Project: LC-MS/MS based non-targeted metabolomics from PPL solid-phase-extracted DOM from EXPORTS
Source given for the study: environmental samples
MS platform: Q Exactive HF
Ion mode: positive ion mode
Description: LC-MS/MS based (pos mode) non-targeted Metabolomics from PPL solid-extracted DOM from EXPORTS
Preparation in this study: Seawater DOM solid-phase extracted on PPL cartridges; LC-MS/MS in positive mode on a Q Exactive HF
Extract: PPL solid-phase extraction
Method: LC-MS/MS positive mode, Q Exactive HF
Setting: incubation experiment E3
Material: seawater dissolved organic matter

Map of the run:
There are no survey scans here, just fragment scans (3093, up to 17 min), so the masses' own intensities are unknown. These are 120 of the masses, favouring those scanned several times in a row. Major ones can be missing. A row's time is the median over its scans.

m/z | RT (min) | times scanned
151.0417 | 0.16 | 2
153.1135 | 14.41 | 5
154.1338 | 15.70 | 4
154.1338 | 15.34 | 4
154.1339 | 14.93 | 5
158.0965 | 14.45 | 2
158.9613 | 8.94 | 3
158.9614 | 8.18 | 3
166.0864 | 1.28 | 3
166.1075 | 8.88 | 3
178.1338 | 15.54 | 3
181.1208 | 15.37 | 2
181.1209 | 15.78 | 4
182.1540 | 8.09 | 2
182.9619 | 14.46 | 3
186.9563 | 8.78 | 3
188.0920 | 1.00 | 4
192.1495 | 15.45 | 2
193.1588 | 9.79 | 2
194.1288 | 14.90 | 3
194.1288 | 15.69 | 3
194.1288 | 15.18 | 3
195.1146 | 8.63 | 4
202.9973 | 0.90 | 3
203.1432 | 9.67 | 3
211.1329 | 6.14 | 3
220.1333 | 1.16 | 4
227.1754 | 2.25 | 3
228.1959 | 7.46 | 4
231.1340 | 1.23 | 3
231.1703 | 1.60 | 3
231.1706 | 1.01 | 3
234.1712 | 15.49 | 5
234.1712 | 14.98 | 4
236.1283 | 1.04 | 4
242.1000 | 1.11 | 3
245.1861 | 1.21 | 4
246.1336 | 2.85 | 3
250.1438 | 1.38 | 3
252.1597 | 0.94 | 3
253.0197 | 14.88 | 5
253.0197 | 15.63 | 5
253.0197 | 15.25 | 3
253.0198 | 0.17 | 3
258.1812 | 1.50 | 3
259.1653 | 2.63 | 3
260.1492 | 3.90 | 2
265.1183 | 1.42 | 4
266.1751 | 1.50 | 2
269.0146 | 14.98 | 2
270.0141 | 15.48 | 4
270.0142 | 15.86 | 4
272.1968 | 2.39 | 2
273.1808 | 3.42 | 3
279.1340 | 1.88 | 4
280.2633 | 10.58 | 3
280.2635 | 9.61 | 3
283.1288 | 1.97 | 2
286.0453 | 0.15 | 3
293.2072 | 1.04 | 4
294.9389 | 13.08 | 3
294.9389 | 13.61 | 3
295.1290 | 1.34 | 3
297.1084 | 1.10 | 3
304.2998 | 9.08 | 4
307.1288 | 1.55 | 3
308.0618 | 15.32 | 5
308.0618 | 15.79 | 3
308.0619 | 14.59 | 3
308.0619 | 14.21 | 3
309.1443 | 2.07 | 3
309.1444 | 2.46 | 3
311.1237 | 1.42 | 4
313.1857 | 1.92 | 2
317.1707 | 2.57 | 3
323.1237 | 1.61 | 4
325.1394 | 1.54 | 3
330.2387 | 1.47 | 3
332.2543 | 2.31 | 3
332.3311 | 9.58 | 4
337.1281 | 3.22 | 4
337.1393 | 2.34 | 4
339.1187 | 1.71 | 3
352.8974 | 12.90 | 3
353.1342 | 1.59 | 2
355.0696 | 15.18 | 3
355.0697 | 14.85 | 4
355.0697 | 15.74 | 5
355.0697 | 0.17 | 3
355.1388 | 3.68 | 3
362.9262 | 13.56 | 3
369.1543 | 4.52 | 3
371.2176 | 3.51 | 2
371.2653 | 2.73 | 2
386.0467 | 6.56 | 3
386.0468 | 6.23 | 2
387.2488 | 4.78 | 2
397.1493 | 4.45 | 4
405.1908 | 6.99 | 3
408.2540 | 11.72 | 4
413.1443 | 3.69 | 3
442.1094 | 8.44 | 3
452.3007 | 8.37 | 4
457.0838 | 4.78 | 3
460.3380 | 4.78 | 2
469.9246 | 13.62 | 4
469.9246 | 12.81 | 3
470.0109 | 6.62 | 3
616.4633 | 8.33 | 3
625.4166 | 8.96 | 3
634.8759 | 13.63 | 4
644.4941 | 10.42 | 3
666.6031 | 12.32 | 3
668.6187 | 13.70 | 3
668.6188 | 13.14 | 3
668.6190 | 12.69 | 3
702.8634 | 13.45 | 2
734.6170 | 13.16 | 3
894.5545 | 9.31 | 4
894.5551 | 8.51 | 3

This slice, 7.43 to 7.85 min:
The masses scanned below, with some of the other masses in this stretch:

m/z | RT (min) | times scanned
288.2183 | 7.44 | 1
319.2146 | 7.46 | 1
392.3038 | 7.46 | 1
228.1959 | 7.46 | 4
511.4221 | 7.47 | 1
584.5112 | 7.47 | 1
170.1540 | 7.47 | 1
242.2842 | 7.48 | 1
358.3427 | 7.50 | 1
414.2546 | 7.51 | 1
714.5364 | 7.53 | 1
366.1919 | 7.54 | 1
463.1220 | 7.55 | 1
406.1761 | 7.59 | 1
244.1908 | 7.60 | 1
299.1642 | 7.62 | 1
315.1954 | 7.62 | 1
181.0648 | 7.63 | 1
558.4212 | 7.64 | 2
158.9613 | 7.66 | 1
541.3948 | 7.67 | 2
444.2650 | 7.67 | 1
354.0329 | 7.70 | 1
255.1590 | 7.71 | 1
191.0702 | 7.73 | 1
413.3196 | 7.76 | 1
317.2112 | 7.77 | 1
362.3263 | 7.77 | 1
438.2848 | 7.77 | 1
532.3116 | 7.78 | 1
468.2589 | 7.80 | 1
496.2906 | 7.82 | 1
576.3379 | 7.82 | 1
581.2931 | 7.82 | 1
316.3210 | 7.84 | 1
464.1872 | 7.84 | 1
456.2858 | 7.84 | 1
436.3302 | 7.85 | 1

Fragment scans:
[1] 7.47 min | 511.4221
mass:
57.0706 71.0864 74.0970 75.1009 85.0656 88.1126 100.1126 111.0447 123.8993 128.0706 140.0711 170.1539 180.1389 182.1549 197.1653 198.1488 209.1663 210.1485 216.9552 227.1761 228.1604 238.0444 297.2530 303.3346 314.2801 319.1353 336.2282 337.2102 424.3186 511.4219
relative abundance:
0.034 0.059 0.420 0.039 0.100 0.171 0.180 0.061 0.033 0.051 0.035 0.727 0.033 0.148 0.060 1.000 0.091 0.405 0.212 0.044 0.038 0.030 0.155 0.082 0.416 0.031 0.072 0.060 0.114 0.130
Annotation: Likely formula C28H54N4O4 ([M+H]+, ion C28H55N4O4+). Estimated probability 0.94.
Peaks: 511.4219: precursor; 424.3186: C23H42N3O4+ (C5H13N lost); 227.1761: C12H23N2O2+; 209.1663: C12H21N2O+; 198.1488: C11H20NO2+; 197.1653: C11H21N2O+; 182.1549: C11H20NO+; 170.1539: C10H20NO+; 128.0706: C6H10NO2+; 111.0447: C6H7O2+; 100.1126: C6H14N+; 88.1126: C5H14N+; 85.0656: C5H9O+; 74.0970: C4H12N+; 71.0864: C5H11+
Candidates for C28H54N4O4 [M+H]+, with the chance of each: 0.17 CCCCCNC(=O)CCCCC(=O)NCCCCCCNC(=O)CCCCC(=O)NCCCCC (in silico); 0.83 other

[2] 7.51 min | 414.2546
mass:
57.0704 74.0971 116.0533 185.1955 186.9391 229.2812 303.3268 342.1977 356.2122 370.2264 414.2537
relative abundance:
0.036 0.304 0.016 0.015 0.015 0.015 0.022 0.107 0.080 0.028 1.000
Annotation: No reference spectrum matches. Formula candidates: C27H32N3O+ 0.30. By mass alone: 74.0971 C4H12N+, 57.0704 C4H9+.

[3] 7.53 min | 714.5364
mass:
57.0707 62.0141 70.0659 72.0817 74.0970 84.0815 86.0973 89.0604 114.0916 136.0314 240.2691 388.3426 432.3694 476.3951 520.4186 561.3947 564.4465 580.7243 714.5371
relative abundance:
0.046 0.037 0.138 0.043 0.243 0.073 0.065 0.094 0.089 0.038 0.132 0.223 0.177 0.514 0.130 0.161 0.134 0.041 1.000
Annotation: Ion formula probably C36H76NO12+. Estimated probability 0.61.
Peaks: 714.5371: precursor; 476.3951: C26H54NO6+; 432.3694: C24H50NO5+; 388.3426: C22H46NO4+; 240.2691: C16H34N+; 114.0916: C6H12NO+; 89.0604: C4H9O2+; 86.0973: C5H12N+; 84.0815: C5H10N+; 74.0970: C4H12N+; 72.0817: C4H10N+; 70.0659: C4H8N+; 57.0707: C4H9+
Candidates for C36H75NO12 [M+H]+, with the chance of each: 0.16 CCCCCCCCCCCCN(CCOCCOCCOCCOCCOCCO)CCOCCOCCOCCOCCOCCO (in silico); 0.84 other

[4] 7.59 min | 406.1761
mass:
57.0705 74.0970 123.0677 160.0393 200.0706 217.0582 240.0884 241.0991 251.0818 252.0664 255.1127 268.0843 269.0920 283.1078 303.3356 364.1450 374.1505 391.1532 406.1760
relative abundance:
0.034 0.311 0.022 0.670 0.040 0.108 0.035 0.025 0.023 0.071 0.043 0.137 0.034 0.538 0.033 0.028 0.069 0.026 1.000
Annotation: Likely formula C23H23N3O4 ([M+H]+, ion C23H24N3O4+). Estimated probability 0.85.
Peaks: 406.1760: precursor; 374.1505: C22H20N3O3+ (CH4O lost); 283.1078: C16H15N2O3+; 269.0920: C15H13N2O3+; 268.0843: C15H12N2O3+•; 255.1127: C15H15N2O2+; 252.0664: C15H10NO3+; 200.0706: C12H10NO2+; 160.0393: C9H6NO2+; 74.0970: C4H12N+; 57.0705: C4H9+

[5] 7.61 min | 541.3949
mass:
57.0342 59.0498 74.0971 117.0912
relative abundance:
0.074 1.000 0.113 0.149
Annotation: [M+H]+, C27H56O10, CC(O)COC(C)COC(C)COC(C)COC(C)COC(C)COC(C)COC(C)COC(C)CO, PPG (9) [level 2].
Peaks: 117.0912: C6H13O2+; 59.0498: C3H7O+; 57.0342: C3H5O+

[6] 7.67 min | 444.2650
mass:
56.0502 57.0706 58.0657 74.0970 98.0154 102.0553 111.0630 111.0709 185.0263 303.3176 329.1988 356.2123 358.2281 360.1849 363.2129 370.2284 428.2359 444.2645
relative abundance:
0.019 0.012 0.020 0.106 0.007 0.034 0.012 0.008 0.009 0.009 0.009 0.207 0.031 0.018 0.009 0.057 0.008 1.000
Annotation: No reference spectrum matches. Formula candidates: C28H34N3O2+ 0.31. By mass alone: 102.0553 C4H8NO2+, 74.0970 C4H12N+, 58.0657 C3H8N+.

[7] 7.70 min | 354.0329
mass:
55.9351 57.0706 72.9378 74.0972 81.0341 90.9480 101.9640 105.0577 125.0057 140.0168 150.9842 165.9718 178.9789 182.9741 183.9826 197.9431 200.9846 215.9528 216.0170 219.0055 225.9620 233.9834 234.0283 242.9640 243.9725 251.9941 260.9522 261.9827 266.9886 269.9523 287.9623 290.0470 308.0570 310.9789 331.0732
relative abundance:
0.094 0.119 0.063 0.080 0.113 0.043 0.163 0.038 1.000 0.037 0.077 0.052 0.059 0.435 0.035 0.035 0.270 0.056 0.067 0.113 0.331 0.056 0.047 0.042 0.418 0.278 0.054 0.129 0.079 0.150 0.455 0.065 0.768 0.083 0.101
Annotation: Reads as inorganic or metal-containing ion. Estimated probability 0.80.

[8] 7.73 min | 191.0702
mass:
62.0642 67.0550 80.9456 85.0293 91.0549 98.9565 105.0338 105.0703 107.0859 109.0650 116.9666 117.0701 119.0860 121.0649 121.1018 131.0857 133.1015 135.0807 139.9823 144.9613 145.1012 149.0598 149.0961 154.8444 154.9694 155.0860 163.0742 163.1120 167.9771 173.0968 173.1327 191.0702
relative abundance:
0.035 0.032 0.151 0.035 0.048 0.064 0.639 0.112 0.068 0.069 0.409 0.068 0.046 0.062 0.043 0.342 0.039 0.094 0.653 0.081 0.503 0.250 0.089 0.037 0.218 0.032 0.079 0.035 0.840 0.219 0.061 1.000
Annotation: Ion formula probably C11H11O3+. This scan alone may not settle the call. Much of the strong signal is not assigned to this ion.

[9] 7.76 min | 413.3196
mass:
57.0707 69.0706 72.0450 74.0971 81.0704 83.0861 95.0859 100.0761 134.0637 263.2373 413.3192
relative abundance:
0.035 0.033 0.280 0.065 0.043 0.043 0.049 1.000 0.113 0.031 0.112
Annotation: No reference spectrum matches. Formula: undetermined. By mass alone: 100.0761 C5H10NO+, 74.0971 C4H12N+, 72.0450 C3H6NO+.

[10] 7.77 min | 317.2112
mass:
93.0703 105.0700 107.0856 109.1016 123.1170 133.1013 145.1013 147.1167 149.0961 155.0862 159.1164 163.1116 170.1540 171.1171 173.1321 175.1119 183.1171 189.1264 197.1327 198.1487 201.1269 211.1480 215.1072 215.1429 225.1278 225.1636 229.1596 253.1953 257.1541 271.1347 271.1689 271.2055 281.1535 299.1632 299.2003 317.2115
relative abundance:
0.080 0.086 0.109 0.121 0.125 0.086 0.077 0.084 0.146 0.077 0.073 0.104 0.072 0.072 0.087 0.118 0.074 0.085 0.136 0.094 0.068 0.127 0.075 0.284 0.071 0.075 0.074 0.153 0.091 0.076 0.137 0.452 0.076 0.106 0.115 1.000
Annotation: Ion formula C20H29O3+; adduct and structure open. Estimated probability 1.00.
Peaks: 317.2115: precursor; 271.2055: C19H27O+ (CH2O2 lost); 257.1541: C17H21O2+ (C3H8O lost); 253.1953: C19H25+ (CH2O2 + H2O lost); 229.1596: C16H21O+ (C4H8O2 lost); 225.1636: C17H21+ (C3H8O3 lost); 215.1429: C15H19O+; 215.1072: C14H15O2+; 211.1480: C16H19+; 197.1327: C15H17+; 183.1171: C14H15+; 175.1119: C12H15O+; 173.1321: C13H17+; 171.1171: C13H15+; 163.1116: C11H15O+; 159.1164: C12H15+; 155.0862: C12H11+; 149.0961: C10H13O+; 147.1167: C11H15+; 145.1013: C11H13+; 133.1013: C10H13+; 123.1170: C9H15+; 109.1016: C8H13+; 107.0856: C8H11+; 105.0700: C8H9+; 93.0703: C7H9+
Candidates, with the chance of each: 0.07 7-oxo-13-epi-pimara-8,15-dien-18-oic acid, C=CC1(C)CCC2=C(C1)C(=O)CC1C(C)(C(=O)O)CCCC21C as [M+H]+; 0.06 CC(C)C1(O)C=C2C(=O)CC3C(C)(C(=O)O)CCCC3(C)C2CC1 as [M+H-H2O]+; 0.04 C=CC1(C)CCC2=C(CCC3C(C)(C(=O)O)CCCC23C)C1=O as [M+H]+; 0.03 CC(C)C1=CCC2C(=CCC3C(C)(C(=O)O)CCCC23C)C1=O as [M+H]+; 0.80 other

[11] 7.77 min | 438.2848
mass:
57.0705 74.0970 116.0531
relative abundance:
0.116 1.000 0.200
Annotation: Ion formula probably C24H40NO6+. This scan alone may not settle the call. Estimated probability 0.78.
Peaks: 74.0970: C4H12N+; 57.0705: C4H9+

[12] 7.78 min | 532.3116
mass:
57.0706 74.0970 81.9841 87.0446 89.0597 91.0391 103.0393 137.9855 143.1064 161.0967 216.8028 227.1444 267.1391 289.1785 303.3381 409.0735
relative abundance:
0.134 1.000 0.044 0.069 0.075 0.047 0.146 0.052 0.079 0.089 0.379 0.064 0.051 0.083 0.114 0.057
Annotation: Ion formula probably C26H46NO10+. Estimated probability 0.89.
Peaks: 267.1391: C18H19O2+; 227.1444: C16H19O+; 161.0967: C11H13O+; 143.1064: C8H15O2+; 103.0393: C4H7O3+; 91.0391: C3H7O3+; 89.0597: C4H9O2+; 87.0446: C4H7O2+; 57.0706: C4H9+

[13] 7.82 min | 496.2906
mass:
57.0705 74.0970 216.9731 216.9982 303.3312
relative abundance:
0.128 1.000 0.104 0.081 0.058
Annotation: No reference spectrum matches. Formula: undetermined. By mass alone: 74.0970 C4H12N+, 57.0705 C4H9+.

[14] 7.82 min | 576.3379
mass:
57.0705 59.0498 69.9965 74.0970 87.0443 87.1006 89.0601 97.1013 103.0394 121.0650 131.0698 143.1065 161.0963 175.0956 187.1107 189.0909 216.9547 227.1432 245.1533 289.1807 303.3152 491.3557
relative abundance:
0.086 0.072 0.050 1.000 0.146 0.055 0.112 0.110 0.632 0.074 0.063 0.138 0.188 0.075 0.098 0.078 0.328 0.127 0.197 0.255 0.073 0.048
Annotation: Ion formula C28H50NO11+; adduct and structure open. Estimated probability 0.95.
Peaks: 289.1807: C18H25O3+; 227.1432: C16H19O+; 189.0909: C12H13O2+; 161.0963: C11H13O+; 143.1065: C8H15O2+; 131.0698: C6H11O3+; 121.0650: C8H9O+; 103.0394: C4H7O3+; 97.1013: C7H13+; 89.0601: C4H9O2+; 87.0443: C4H7O2+; 59.0498: C3H7O+; 57.0705: C4H9+

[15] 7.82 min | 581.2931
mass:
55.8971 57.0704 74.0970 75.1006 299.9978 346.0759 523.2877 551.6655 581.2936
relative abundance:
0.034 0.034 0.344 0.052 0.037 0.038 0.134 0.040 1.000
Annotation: Ion formula C28H46NaO11+; adduct and structure open. Another ion of the same compound would help confirm this.

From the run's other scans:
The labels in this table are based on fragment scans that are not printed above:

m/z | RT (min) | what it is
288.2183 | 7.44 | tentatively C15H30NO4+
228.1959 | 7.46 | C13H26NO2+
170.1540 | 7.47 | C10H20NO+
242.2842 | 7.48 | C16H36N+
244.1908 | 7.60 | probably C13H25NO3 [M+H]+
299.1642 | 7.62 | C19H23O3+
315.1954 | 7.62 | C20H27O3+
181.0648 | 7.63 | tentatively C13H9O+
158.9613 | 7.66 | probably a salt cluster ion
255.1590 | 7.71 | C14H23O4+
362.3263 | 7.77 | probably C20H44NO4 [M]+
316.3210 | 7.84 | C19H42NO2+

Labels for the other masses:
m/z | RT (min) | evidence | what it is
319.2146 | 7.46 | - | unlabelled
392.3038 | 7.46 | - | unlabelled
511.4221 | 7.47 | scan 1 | probably C28H54N4O4 [M+H]+
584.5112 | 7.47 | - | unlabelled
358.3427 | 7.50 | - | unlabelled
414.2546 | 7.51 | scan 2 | unlabelled
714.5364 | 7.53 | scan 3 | tentatively C36H76NO12+
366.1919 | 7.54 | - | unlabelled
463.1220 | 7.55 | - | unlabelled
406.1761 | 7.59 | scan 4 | probably C23H23N3O4 [M+H]+
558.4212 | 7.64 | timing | probably [M+NH4]+ of the molecule that gives 541.3948 (putatively PPG (9)), usually a lab contaminant
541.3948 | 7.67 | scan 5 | putatively PPG (9), C27H56O10 [M+H]+, usually a lab contaminant
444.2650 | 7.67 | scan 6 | unlabelled
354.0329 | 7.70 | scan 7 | probably an inorganic or metal-containing ion
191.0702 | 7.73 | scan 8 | tentatively C11H11O3+ (the spectrum may be mixed)
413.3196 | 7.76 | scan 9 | unlabelled
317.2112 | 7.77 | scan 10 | C20H29O3+
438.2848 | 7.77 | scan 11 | tentatively C24H40NO6+
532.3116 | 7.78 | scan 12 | tentatively C26H46NO10+
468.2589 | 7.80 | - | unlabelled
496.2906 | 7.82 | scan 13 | unlabelled
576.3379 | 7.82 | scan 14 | C28H50NO11+
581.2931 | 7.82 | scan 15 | probably C28H46NaO11+
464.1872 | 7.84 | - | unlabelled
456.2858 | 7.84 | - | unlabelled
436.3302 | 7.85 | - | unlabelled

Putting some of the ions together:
- At 7.67 min, 2 masses probably come from one molecule, putatively PPG (9) (C27H56O10), usually a lab contaminant: 541.3948 [M+H]+ and 558.4212 [M+NH4]+.